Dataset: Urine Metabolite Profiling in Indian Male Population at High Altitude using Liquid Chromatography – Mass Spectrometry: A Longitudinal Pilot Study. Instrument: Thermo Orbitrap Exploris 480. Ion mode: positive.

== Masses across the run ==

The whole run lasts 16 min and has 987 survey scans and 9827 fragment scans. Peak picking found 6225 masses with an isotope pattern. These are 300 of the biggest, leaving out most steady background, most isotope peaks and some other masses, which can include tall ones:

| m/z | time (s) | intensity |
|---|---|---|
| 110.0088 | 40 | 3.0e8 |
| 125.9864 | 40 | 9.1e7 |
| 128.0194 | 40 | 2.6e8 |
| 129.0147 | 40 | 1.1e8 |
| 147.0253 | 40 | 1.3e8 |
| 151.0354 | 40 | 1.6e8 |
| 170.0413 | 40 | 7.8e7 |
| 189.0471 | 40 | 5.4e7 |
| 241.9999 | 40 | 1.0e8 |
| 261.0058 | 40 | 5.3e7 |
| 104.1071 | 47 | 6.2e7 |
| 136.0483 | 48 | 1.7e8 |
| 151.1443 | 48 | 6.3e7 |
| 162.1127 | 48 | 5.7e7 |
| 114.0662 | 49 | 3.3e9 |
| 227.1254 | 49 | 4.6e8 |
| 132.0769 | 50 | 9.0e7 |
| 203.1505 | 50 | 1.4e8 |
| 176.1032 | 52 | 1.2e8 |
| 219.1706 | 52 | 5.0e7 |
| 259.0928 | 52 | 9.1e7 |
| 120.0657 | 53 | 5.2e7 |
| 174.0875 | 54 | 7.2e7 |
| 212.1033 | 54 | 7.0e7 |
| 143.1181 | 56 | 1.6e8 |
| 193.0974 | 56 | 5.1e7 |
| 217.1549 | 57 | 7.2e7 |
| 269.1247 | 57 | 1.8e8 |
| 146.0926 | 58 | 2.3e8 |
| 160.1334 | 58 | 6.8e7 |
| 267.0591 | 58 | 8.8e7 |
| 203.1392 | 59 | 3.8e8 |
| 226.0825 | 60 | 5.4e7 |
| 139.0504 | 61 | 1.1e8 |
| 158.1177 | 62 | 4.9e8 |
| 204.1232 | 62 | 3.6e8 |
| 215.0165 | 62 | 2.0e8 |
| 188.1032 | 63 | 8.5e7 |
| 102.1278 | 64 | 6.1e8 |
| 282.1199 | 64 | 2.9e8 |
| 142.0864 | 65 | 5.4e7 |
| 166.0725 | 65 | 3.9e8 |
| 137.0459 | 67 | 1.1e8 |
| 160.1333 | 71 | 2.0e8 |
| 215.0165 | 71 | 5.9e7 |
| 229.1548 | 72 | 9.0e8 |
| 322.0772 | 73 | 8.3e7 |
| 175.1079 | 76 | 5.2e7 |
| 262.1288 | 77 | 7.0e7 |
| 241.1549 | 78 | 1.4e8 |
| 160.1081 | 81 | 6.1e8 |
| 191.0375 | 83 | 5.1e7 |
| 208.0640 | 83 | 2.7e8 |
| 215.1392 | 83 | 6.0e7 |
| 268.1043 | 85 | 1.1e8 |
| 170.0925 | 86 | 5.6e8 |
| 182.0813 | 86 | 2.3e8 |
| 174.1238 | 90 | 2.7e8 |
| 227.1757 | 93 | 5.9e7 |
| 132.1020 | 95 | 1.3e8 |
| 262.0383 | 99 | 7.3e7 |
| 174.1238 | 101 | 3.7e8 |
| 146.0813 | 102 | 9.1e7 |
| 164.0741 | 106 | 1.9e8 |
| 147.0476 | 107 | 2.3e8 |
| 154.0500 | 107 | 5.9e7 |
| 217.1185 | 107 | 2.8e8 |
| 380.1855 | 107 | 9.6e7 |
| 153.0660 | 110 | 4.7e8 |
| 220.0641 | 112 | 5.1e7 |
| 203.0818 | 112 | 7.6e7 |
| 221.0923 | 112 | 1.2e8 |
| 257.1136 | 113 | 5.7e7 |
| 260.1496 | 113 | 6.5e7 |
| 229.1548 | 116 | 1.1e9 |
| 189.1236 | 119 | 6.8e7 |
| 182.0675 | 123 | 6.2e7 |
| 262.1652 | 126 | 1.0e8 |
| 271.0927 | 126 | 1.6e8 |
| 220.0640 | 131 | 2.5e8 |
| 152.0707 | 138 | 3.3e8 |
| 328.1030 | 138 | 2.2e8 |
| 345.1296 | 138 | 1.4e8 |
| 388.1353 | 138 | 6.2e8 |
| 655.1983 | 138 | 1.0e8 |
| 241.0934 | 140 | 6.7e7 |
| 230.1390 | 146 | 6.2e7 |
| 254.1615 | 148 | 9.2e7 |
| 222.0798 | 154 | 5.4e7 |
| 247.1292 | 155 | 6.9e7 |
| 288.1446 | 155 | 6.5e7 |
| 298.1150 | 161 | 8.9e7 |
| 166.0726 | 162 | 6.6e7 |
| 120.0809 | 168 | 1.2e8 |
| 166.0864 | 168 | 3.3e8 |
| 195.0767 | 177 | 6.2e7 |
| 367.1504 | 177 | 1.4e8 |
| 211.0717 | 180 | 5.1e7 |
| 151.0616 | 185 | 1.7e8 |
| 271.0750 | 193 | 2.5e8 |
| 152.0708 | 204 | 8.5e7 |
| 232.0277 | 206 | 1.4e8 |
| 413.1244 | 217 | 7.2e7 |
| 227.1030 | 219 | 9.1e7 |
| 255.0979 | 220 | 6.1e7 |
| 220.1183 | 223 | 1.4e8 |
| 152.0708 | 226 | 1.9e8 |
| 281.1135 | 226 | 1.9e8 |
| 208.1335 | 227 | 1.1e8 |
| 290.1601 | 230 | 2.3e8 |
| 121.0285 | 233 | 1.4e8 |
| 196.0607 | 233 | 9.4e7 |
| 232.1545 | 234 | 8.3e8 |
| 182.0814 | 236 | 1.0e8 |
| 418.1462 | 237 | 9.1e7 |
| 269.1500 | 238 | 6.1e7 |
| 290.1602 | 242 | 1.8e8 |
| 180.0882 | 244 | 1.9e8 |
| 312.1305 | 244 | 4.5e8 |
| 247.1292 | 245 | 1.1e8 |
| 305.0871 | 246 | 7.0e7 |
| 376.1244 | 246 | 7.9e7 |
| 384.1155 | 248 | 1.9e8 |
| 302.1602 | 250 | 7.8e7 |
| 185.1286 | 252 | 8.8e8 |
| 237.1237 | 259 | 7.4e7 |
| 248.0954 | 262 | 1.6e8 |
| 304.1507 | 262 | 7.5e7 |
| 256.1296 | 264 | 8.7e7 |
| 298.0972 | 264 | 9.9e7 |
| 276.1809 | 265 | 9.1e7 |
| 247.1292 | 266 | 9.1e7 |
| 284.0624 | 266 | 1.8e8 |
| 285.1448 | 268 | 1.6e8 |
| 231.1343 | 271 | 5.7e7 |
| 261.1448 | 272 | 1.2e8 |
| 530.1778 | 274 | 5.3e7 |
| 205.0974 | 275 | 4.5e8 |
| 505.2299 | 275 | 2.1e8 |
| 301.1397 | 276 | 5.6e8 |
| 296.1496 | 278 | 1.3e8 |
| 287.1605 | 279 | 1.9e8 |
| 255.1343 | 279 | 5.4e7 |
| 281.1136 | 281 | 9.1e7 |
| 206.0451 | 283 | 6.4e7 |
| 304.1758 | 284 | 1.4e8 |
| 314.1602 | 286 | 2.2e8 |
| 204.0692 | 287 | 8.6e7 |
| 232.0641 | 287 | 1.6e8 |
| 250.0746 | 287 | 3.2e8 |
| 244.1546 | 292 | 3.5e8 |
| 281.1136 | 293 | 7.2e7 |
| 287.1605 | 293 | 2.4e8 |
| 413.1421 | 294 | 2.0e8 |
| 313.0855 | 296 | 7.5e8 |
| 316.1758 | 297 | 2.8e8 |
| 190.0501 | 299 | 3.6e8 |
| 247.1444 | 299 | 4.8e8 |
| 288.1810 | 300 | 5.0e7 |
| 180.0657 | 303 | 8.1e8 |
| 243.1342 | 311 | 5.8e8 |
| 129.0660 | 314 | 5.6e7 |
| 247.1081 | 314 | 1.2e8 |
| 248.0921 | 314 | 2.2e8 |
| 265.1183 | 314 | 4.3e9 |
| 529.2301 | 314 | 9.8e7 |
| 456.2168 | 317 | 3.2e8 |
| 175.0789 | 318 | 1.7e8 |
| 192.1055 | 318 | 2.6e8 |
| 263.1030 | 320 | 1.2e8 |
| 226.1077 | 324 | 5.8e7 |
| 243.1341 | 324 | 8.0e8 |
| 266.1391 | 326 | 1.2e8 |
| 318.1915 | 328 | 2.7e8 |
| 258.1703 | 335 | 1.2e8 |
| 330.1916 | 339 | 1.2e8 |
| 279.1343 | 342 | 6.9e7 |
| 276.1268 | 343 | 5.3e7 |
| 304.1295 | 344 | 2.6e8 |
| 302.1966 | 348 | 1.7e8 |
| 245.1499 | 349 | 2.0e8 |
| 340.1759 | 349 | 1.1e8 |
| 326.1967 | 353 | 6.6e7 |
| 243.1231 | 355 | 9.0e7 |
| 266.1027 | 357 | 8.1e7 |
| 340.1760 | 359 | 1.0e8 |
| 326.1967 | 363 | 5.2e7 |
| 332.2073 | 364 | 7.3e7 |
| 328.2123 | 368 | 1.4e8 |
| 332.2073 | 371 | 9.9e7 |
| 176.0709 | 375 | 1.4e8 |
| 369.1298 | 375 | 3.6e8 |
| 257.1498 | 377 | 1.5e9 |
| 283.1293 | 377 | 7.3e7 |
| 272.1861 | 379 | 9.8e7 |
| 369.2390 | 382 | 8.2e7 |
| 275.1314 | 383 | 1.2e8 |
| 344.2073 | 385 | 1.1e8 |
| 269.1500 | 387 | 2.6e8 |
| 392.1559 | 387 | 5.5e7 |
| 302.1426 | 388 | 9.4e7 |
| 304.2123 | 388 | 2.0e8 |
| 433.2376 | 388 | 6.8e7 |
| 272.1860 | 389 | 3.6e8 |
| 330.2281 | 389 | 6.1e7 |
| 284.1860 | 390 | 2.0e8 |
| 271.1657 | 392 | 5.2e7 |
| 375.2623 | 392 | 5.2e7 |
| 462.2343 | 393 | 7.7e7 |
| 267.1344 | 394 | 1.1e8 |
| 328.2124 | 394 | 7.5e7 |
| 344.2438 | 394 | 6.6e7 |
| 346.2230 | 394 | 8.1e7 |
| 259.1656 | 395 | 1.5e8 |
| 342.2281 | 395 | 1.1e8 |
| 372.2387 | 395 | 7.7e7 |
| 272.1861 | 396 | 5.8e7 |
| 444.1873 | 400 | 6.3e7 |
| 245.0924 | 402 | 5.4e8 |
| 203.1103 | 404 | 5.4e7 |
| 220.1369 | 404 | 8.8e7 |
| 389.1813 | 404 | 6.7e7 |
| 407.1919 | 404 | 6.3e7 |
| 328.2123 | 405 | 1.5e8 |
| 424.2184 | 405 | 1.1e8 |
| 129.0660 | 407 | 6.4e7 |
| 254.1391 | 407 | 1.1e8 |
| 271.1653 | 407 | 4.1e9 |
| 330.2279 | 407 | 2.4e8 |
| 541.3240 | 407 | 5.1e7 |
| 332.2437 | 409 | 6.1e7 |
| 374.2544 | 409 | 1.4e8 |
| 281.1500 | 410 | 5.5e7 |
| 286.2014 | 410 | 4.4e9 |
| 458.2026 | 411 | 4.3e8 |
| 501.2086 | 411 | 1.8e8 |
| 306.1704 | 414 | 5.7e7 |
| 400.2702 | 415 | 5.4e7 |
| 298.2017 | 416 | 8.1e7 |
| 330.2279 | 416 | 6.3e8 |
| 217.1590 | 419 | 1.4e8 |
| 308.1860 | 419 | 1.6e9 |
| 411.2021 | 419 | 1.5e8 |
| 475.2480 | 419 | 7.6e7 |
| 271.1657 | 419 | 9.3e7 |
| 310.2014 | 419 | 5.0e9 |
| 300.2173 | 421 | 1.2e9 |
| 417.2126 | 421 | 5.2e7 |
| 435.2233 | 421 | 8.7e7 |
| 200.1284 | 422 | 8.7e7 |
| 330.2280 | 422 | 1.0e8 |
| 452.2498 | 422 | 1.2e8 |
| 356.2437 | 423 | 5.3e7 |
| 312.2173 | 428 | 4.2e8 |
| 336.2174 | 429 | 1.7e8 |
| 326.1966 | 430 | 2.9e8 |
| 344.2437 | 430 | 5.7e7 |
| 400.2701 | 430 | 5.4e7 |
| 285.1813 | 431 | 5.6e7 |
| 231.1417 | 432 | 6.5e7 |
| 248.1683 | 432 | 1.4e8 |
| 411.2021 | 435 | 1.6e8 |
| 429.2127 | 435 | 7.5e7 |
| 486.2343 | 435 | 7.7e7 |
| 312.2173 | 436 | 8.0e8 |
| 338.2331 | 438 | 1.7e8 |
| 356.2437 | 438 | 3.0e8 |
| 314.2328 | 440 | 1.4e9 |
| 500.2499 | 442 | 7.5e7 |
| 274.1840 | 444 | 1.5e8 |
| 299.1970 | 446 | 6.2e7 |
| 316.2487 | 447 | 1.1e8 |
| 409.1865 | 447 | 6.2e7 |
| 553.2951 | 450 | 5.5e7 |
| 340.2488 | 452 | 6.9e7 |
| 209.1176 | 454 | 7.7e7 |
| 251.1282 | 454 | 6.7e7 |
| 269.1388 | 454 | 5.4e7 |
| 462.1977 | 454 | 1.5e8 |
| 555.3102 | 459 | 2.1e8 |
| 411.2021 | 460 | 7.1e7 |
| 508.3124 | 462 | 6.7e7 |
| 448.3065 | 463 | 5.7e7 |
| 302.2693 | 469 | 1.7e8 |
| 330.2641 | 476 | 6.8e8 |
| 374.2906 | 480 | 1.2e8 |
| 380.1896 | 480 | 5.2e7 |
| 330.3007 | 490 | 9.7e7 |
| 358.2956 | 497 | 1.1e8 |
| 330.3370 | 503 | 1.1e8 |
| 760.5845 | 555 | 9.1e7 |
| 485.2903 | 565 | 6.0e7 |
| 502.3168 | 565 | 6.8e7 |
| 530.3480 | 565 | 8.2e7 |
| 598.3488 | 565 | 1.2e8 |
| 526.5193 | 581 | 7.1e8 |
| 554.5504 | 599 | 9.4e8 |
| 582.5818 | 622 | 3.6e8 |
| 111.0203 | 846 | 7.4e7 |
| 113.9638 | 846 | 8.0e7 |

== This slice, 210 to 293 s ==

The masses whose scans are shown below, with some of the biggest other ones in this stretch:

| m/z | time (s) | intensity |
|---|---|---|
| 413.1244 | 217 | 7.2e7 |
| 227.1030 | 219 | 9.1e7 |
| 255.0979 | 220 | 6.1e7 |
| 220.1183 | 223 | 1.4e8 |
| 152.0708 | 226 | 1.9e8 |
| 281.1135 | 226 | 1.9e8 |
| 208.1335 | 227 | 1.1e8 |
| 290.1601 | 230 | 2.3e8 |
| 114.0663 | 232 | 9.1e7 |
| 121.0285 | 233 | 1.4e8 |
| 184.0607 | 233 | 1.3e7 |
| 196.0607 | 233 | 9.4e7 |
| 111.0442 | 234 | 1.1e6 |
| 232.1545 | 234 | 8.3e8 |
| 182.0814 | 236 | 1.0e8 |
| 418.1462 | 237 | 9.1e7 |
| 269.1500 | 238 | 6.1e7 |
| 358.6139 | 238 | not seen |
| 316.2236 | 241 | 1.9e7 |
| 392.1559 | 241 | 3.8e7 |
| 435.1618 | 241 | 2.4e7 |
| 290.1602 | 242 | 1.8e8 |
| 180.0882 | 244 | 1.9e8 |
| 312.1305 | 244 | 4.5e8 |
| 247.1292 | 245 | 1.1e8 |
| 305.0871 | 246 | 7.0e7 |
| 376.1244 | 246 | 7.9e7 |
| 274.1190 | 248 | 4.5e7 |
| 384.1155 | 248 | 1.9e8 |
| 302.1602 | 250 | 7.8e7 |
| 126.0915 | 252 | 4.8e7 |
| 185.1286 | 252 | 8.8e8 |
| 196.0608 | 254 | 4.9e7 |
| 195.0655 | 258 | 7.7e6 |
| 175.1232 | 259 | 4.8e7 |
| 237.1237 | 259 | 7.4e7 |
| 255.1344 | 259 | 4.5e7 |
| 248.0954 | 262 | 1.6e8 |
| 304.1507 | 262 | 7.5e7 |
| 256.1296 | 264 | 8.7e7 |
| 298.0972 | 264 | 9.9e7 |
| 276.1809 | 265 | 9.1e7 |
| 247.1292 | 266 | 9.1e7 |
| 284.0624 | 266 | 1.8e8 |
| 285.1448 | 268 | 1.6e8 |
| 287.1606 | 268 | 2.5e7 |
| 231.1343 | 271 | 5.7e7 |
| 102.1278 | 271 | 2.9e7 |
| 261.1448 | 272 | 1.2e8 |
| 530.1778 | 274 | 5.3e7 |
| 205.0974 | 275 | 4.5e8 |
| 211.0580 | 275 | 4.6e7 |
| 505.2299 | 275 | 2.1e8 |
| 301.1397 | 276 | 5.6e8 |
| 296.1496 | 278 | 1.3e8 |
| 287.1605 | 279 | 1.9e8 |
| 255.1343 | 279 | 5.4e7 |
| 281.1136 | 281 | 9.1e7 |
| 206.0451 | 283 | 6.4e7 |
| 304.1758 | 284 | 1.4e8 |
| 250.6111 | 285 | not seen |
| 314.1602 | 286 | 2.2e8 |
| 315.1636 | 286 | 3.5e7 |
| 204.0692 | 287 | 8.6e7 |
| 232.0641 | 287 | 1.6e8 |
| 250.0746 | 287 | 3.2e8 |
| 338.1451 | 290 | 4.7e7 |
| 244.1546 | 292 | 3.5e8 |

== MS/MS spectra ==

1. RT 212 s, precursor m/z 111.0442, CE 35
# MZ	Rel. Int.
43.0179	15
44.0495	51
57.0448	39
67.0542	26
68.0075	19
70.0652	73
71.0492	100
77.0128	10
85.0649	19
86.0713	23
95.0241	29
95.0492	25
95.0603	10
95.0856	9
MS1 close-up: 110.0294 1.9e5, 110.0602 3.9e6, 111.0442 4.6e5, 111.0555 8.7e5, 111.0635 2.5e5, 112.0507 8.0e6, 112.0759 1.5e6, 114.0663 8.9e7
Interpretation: Fragments with one fitting formula: 95.0492 C6H7O+, 95.0241 C4H3N2O+, 71.0492 C4H7O+, 67.0542 C5H7+, 57.0448 C2H5N2+, 43.0179 C2H3O+. The spectrum may be mixed.

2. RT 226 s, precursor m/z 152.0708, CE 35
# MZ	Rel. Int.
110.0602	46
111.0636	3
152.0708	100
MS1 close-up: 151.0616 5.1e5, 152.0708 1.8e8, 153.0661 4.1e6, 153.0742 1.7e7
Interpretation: Composition C8H10NO2+; not identified further. Possibly formed in the source. (p = 1.00).
Peaks: m/z 110.0602 C6H8NO+ loss of C2H2O | m/z 152.0708 precursor

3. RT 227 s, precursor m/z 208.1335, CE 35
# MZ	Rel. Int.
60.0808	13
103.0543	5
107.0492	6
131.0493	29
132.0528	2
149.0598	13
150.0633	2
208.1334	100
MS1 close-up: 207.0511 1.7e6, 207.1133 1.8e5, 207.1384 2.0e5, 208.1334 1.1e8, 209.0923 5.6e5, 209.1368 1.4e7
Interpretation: Putatively Phenylalanine betaine (C12H17NO2, [M+H]+): C[N+](C)(C)C(Cc1ccccc1)C(=O)[O-].
Peaks: m/z 60.0808 C3H10N+ protonated trimethylamine | m/z 107.0492 C7H7O+ | m/z 131.0493 C9H7O+ | m/z 149.0598 C9H9O2+ loss of C3H9N | m/z 208.1334 precursor

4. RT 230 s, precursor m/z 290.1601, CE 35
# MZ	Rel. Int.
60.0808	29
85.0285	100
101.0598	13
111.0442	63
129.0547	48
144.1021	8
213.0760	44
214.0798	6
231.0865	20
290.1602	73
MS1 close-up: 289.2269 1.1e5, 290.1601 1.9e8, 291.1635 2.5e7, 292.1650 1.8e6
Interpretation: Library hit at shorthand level: CAR 6:1;O2 | C13H23NO6 | [M+H]+.
Peaks: m/z 60.0808 C3H10N+ | m/z 85.0285 C4H5O2+ | m/z 101.0598 C5H9O2+ | m/z 111.0442 C6H7O2+ | m/z 129.0547 C6H9O3+ | m/z 144.1021 C7H14NO2+ | m/z 213.0760 C10H13O5+ | m/z 231.0865 C10H15O6+ loss of C3H9N | m/z 290.1602 precursor

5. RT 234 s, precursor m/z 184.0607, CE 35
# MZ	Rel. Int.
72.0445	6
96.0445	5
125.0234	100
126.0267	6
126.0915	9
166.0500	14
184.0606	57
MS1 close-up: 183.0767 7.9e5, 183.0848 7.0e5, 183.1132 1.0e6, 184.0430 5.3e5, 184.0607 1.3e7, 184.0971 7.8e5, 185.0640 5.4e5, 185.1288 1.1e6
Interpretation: [M+H]+ of C8H9NO4; best candidate, uncertain: 5-(acetamidomethyl)furan-2-carboxylic acid, CC(=O)NCc1ccc(C(=O)O)o1. (p = 0.53).
Ranked candidates for C8H9NO4 [M+H]+: 5-(acetamidomethyl)furan-2-carboxylic acid, CC(=O)NCc1ccc(C(=O)O)o1, p=53% | other, p=47%
Peaks: m/z 72.0445 C3H6NO+ | m/z 96.0445 C5H6NO+ loss of C3H4O3 | m/z 125.0234 C6H5O3+ loss of C2H5NO | m/z 166.0500 C8H8NO3+ loss of H2O | m/z 184.0606 precursor

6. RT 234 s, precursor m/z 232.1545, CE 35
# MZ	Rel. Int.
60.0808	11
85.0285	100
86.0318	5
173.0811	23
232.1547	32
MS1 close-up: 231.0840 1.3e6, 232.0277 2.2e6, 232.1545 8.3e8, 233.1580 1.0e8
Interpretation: CAR 4:0, C11H21NO4, [M+H]+ (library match).
Peaks: m/z 60.0808 C3H10N+ | m/z 85.0285 C4H5O2+ | m/z 173.0811 C8H13O4+ loss of C3H9N | m/z 232.1547 precursor

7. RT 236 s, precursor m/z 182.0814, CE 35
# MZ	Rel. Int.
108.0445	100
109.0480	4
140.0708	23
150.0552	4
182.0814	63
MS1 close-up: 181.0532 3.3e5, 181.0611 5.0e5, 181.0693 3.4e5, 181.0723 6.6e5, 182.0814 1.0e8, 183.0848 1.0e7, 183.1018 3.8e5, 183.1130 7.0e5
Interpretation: Composition C9H12NO3+; not identified further. (p = 1.00).
Peaks: m/z 108.0445 C6H6NO+ loss of C3H6O2 | m/z 140.0708 C7H10NO2+ loss of C2H2O | m/z 150.0552 C8H8NO2+ loss of CH4O | m/z 182.0814 precursor

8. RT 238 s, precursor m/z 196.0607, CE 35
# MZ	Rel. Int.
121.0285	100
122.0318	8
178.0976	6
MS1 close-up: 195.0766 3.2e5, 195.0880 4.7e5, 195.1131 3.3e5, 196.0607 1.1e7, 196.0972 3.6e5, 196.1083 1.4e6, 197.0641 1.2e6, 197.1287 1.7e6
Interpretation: Composition C9H10NO4+; not identified further. This scan alone may not settle the call. (p = 0.98).
Peaks: m/z 121.0285 C7H5O2+ loss of C2H5NO2

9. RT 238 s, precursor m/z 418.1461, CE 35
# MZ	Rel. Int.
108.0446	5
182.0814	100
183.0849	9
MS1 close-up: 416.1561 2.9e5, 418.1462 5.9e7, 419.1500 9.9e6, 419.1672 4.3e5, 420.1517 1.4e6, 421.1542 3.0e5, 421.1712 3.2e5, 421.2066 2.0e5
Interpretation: Ion formula probably C16H24N3O10+. (p = 0.56).
Peaks: m/z 108.0446 C6H6NO+ | m/z 182.0814 C9H12NO3+

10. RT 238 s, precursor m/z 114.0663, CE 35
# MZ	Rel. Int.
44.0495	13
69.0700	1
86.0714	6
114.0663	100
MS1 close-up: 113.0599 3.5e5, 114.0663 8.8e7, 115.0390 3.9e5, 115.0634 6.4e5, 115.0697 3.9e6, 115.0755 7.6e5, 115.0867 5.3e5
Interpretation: C4H8N3O+; most likely C4H7N3O as [M+H]+. No structure assigned. (p = 0.85).
Ranked candidates for C4H7N3O [M+H]+: Creatinine, CN1CC(=O)NC1=N, p=30% | other, p=70%
Peaks: m/z 44.0495 C2H6N+ loss of C2H2N2O | m/z 86.0714 C3H8N3+ loss of CO | m/z 114.0663 precursor

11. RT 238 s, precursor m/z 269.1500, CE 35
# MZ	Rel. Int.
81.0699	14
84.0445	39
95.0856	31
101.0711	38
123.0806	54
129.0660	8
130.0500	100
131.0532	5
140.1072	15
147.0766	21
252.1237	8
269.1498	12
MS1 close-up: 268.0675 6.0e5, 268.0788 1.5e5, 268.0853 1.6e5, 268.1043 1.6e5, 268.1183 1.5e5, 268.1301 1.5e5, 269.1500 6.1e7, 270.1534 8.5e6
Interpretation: C13H21N2O4+; most likely C13H20N2O4 as [M+H]+. No structure assigned. (p = 0.75).
Peaks: m/z 81.0699 C6H9+ | m/z 84.0445 C4H6NO+ | m/z 95.0856 C7H11+ | m/z 101.0711 C4H9N2O+ | m/z 123.0806 C8H11O+ | m/z 129.0660 C5H9N2O2+ | m/z 130.0500 C5H8NO3+ | m/z 140.1072 C8H14NO+ | m/z 147.0766 C5H11N2O3+ | m/z 252.1237 C13H18NO4+ loss of NH3 | m/z 269.1498 precursor

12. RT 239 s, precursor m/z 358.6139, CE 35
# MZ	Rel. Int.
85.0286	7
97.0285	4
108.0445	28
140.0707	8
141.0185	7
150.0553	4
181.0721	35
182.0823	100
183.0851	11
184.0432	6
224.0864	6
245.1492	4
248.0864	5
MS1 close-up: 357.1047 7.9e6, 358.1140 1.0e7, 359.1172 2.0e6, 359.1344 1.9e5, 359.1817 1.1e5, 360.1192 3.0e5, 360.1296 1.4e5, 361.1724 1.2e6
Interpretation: Fragments with one fitting formula: 141.0185 C6H5O4+, 140.0707 C7H10NO2+, 108.0445 C6H6NO+, 85.0286 C4H5O2+.

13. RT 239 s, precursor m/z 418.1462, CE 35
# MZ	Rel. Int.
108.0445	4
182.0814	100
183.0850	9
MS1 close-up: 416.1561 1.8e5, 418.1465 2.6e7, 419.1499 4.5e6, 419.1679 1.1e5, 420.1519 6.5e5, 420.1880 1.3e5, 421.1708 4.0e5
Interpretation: Ion formula probably C16H24N3O10+. (p = 0.56).
Peaks: m/z 108.0445 C6H6NO+ | m/z 182.0814 C9H12NO3+

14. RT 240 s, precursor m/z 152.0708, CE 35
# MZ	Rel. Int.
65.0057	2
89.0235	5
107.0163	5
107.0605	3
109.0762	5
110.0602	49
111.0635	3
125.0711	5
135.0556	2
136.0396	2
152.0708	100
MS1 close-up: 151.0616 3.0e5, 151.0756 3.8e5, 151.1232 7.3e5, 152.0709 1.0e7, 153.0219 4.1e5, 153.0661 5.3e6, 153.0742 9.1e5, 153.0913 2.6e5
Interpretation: Composition C8H10NO2+; not identified further. This scan alone may not settle the call. (p = 0.98).
Ranked candidates for C8H9NO2 [M+H]+: Acetaminophen, CC(=O)Nc1ccc(O)cc1, p=9% | N-[(E)-2-(furan-3-yl)ethenyl]acetamide, CC(=O)NC=Cc1ccoc1, p=5% | 3-Acetamidophenol, CC(=O)Nc1cccc(O)c1, p=5% | other, p=81%
Peaks: m/z 110.0602 C6H8NO+ loss of C2H2O | m/z 136.0396 C7H6NO2+ loss of CH4 | m/z 152.0708 precursor

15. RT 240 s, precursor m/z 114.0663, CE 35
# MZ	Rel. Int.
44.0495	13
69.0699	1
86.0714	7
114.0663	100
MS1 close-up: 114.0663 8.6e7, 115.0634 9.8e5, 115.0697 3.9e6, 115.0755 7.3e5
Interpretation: C4H8N3O+; most likely C4H7N3O as [M+H]+. No structure assigned. (p = 0.85).
Ranked candidates for C4H7N3O [M+H]+: Creatinine, CN1CC(=O)NC1=N, p=30% | other, p=70%
Peaks: m/z 44.0495 C2H6N+ loss of C2H2N2O | m/z 86.0714 C3H8N3+ loss of CO | m/z 114.0663 precursor

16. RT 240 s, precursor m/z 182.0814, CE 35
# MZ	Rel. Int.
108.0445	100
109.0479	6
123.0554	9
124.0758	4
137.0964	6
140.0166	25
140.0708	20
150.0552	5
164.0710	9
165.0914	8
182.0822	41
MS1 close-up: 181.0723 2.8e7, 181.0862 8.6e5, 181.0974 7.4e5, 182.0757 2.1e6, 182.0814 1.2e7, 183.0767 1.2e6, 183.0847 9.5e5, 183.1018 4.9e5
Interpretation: Elutes with scan 9, which has this ion among its fragments, so it may be a piece broken off in the ion source. Going by this scan only: C9H12NO3+; most likely C9H11NO3 as [M+H]+. No structure assigned. (p = 0.77).
Peaks: m/z 108.0445 C6H6NO+ loss of C3H6O2 | m/z 124.0758 C7H10NO+ loss of C2H2O2 | m/z 140.0708 C7H10NO2+ loss of C2H2O | m/z 150.0552 C8H8NO2+ loss of CH4O | m/z 164.0710 C9H10NO2+ loss of H2O | m/z 182.0822 precursor

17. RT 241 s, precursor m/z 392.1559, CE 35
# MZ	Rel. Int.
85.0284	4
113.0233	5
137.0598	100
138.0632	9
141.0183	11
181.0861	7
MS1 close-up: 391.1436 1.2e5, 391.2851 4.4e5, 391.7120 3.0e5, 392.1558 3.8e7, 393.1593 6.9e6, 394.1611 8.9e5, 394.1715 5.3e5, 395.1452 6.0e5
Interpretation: C16H26NO10+; most likely C16H22O10 as [M+NH4]+. No structure assigned. (p = 0.99).
Peaks: m/z 85.0284 C4H5O2+ | m/z 113.0233 C5H5O3+ | m/z 137.0598 C8H9O2+ | m/z 141.0183 C6H5O4+ | m/z 181.0861 C10H13O3+

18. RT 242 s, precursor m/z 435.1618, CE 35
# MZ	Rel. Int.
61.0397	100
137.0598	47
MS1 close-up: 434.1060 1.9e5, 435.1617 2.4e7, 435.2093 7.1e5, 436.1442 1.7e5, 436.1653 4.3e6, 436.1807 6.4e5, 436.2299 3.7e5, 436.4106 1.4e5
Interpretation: Formula C17H26N2O11 ([M+H]+), rings plus double bonds: 6. No structure assigned.
Peaks: m/z 137.0598 C8H9O2+

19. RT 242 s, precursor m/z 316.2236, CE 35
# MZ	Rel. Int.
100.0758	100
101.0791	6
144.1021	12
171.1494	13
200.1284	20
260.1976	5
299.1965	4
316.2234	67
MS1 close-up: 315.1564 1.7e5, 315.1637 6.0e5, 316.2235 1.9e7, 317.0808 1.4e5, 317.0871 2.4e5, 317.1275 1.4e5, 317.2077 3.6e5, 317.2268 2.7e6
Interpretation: C15H30N3O4+; most likely C15H29N3O4 as [M+H]+. No structure assigned. (p = 0.93).
Peaks: m/z 100.0758 C5H10NO+ | m/z 144.1021 C7H14NO2+ | m/z 171.1494 C9H19N2O+ | m/z 200.1284 C10H18NO3+ | m/z 260.1976 C12H26N3O3+ loss of C3H4O | m/z 299.1965 C15H27N2O4+ loss of NH3 | m/z 316.2234 precursor

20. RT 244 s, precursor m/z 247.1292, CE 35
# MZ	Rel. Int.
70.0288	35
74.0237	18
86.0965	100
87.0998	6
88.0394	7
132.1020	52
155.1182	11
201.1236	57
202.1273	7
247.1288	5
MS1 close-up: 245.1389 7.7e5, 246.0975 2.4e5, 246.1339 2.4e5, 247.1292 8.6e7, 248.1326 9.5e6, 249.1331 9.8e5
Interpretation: C10H19N2O5+; most likely C10H18N2O5 as [M+H]+. No structure assigned. (p = 0.99).
Ranked candidates for C10H18N2O5 [M+H]+: beta-Aspartylleucine, CC(C)CC(NC(=O)CC(N)C(=O)O)C(=O)O, p=43% | Asp-Ile, CCC(C)C(NC(=O)C(N)CC(=O)O)C(=O)O, p=3% | other, p=54%
Peaks: m/z 70.0288 C3H4NO+ | m/z 74.0237 C2H4NO2+ | m/z 86.0965 C5H12N+ | m/z 88.0394 C3H6NO2+ | m/z 132.1020 C6H14NO2+ | m/z 155.1182 C8H15N2O+ loss of C2H4O4 | m/z 201.1236 C9H17N2O3+ loss of CH2O2 | m/z 247.1288 precursor

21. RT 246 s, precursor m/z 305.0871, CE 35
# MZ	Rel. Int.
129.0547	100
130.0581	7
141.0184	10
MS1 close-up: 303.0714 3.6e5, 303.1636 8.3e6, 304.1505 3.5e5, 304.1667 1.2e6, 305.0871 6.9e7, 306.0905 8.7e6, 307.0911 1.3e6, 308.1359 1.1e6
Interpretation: C12H17O9+; most likely C12H16O9 as [M+H]+. No structure assigned. (p = 0.96).
Ranked candidates for C12H16O9 [M+H]+: CC1=C(OC2OC(C(=O)O)C(O)C(O)C2O)C(=O)C(C)O1 (in silico), p=16% | other, p=84%
Peaks: m/z 129.0547 C6H9O3+ | m/z 141.0184 C6H5O4+

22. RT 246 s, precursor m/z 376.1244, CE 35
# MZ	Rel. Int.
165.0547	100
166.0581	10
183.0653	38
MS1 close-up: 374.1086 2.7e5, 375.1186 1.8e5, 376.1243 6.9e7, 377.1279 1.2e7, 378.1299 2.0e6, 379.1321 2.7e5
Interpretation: C15H22NO10+; most likely C15H18O10 as [M+NH4]+. No structure assigned. (p = 1.00).
Ranked candidates for C15H18O10 [M+NH4]+: O=C(O)CCc1cc(O)cc(OC2OC(C(=O)O)C(O)C(O)C2O)c1, p=8% | O=C(CCc1cc(O)cc(O)c1)OC1OC(C(=O)O)C(O)C(O)C1O (in silico), p=3% | other, p=89%
Peaks: m/z 165.0547 C9H9O3+ | m/z 183.0653 C9H11O4+

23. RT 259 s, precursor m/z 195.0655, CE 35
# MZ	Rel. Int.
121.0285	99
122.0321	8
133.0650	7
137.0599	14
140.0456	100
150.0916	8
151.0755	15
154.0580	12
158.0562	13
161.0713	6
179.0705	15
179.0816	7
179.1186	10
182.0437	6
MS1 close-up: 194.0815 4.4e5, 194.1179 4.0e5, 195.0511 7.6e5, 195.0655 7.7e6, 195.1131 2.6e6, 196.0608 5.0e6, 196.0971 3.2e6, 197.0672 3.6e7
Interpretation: Ion formula probably C10H11O4+.

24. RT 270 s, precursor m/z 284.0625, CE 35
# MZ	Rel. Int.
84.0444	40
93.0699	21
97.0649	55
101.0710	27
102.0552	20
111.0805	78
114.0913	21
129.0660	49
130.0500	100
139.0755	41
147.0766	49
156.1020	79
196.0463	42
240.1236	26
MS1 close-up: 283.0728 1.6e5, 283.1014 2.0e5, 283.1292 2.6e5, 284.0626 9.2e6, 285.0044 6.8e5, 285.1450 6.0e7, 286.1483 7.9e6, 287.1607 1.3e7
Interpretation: C9H18NO5S2+; most likely C9H17NO5S2 as [M+H]+. No structure assigned. (p = 0.99).
Ranked candidates for C9H17NO5S2 [M+H]+: 2-acetamido-3-(2-ethylsulfonylethylsulfanyl)propanoic acid, CCS(=O)(=O)CCSCC(NC(C)=O)C(=O)O, p=12% | CC(=O)NC(CSCCCS(C)(=O)=O)C(=O)O (in silico), p=9% | other, p=79%
Peaks: m/z 84.0444 C4H6NO+ | m/z 93.0699 C7H9+ | m/z 97.0649 C6H9O+ | m/z 102.0552 C4H8NO2+ | m/z 111.0805 C7H11O+ | m/z 114.0913 C6H12NO+ | m/z 130.0500 C5H8NO3+ | m/z 139.0755 C8H11O2+ | m/z 156.1020 C8H14NO2+ | m/z 196.0463 C6H14NO2S2+ loss of C3H4O3

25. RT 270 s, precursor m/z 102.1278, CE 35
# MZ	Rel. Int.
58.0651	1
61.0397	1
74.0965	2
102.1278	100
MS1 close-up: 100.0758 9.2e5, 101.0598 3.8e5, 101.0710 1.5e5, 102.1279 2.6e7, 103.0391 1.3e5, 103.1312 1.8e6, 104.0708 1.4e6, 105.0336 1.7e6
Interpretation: C6H16N+; most likely C6H15N as [M+H]+. No structure assigned. (p = 0.93). Class: Organonitrogen compounds.
Ranked candidates for C6H15N [M+H]+: Triethylamine, CCN(CC)CC, p=53% | other, p=47%
Peaks: m/z 58.0651 C3H8N+ loss of C3H8 | m/z 74.0965 C4H12N+ loss of C2H4 | m/z 102.1278 precursor

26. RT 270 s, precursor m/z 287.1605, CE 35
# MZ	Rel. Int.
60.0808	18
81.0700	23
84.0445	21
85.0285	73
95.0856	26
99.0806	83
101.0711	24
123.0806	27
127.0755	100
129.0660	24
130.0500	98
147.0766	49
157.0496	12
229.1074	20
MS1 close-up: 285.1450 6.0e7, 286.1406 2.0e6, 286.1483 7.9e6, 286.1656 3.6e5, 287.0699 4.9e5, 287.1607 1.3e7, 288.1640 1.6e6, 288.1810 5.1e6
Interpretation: Composition C13H23N2O5+; not identified further. (p = 0.94). Class: Carboxylic acids and derivatives.
Peaks: m/z 60.0808 C3H10N+ | m/z 81.0700 C6H9+ | m/z 84.0445 C4H6NO+ | m/z 85.0285 C4H5O2+ | m/z 95.0856 C7H11+ | m/z 99.0806 C6H11O+ | m/z 101.0711 C4H9N2O+ | m/z 123.0806 C8H11O+ | m/z 127.0755 C7H11O2+ | m/z 129.0660 C5H9N2O2+ | m/z 130.0500 C5H8NO3+ | m/z 147.0766 C5H11N2O3+ | m/z 157.0496 C7H9O4+ | m/z 229.1074 C11H17O5+ loss of C2H6N2

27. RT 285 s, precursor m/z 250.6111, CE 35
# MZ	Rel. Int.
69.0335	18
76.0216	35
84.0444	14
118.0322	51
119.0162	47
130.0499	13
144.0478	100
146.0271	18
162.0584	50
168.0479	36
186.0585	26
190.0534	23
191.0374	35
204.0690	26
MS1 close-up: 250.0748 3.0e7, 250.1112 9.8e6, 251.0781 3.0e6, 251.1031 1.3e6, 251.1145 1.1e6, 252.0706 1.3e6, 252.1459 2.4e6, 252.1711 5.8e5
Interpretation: No annotation.

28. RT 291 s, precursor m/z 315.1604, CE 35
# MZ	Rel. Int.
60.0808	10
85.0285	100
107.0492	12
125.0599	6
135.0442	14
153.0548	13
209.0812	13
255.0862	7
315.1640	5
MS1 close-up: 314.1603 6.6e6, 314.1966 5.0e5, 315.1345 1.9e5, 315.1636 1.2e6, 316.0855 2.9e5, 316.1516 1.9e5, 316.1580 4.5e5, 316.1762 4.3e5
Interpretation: Fragments with one fitting formula: 153.0548 C8H9O3+, 125.0599 C7H9O2+, 107.0492 C7H7O+, 85.0285 C4H5O2+, 60.0808 C3H10N+. Commonly read as 85.0285 (the acylcarnitine marker), though other structures fit.

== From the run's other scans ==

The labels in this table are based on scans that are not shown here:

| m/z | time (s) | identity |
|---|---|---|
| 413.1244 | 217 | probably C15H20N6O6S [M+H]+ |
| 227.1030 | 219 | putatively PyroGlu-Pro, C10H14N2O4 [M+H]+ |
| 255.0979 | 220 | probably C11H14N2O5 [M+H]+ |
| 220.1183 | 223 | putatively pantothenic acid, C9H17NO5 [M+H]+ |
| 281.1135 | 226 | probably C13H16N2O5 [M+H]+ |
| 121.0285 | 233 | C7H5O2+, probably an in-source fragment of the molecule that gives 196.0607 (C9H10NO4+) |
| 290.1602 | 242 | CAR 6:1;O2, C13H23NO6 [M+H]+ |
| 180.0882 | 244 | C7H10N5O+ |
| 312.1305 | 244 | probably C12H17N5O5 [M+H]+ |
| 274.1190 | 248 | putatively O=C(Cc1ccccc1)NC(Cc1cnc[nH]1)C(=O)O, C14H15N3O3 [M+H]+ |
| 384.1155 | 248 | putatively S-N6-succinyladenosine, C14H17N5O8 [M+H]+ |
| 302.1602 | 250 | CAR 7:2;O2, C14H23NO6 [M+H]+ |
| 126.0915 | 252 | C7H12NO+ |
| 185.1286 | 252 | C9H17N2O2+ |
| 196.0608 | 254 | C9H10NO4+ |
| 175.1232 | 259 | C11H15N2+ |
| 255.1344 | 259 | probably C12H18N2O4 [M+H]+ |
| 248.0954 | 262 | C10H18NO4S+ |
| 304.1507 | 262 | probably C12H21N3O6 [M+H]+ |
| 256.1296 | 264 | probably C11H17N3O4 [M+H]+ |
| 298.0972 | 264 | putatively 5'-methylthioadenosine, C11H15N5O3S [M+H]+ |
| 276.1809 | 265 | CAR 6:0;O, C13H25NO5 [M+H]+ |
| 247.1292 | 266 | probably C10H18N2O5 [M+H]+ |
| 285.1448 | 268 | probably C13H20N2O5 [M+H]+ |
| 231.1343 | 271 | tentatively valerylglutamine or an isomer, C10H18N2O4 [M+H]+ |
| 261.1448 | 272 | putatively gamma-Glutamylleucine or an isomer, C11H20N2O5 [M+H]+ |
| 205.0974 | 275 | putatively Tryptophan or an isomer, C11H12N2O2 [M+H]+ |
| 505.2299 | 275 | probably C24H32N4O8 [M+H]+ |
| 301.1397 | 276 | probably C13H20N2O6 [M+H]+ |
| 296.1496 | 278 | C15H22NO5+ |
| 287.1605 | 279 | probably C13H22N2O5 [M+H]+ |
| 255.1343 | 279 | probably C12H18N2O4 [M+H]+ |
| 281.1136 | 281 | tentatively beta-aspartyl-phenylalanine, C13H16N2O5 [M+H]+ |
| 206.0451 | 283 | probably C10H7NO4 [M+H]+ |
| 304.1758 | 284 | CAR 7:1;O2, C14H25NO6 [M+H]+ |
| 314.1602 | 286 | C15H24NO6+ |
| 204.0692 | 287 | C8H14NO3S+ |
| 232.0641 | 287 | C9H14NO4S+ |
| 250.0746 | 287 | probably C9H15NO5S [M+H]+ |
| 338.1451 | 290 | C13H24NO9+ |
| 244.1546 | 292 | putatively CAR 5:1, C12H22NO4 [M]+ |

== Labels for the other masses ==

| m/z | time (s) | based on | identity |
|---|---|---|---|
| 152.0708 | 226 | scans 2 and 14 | C8H10NO2+ |
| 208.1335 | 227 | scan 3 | putatively Phenylalanine betaine, C12H17NO2 [M+H]+ |
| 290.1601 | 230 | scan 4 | putatively CAR 6:1;O2, C13H23NO6 [M+H]+ |
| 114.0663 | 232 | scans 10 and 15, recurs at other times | probably C4H7N3O [M+H]+ (perhaps background, or a peak's tail) |
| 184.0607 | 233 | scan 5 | tentatively 5-(acetamidomethyl)furan-2-carboxylic acid, C8H9NO4 [M+H]+ |
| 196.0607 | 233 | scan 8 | probably C9H10NO4+ |
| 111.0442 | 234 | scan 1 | unlabelled |
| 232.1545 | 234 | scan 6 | putatively CAR 4:0, C11H21NO4 [M+H]+ |
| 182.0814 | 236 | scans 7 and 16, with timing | C9H12NO3+, probably an in-source fragment of the molecule that gives 418.1462 (tentatively C16H24N3O10+) |
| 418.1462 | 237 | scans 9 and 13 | tentatively C16H24N3O10+ |
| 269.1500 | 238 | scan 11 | probably C13H20N2O4 [M+H]+ |
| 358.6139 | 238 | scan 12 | unlabelled |
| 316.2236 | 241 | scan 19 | probably C15H29N3O4 [M+H]+ |
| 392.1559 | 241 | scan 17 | probably C16H22O10 [M+NH4]+ |
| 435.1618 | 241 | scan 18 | probably C17H26N2O11 [M+H]+ |
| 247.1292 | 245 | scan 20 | probably C10H18N2O5 [M+H]+ |
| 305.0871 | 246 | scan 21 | probably C12H16O9 [M+H]+ |
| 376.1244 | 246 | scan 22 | probably C15H18O10 [M+NH4]+ |
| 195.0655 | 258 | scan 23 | tentatively C10H11O4+ |
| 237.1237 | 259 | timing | probably [M+H-H2O]+ of the molecule that gives 255.1344 (C12H18N2O4) |
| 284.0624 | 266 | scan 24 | probably C9H17NO5S2 [M+H]+ |
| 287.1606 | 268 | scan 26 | C13H23N2O5+ |
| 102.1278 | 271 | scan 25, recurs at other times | probably C6H15N [M+H]+ (perhaps background, or a peak's tail) |
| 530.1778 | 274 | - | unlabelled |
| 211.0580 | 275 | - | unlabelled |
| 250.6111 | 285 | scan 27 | unlabelled |
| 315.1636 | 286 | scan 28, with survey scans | probably an isotope peak of 314.1602 |

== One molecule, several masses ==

- At 259 s, 2 masses probably come from one molecule, C12H18N2O4: 255.1344 [M+H]+ and 237.1237 [M+H-H2O]+.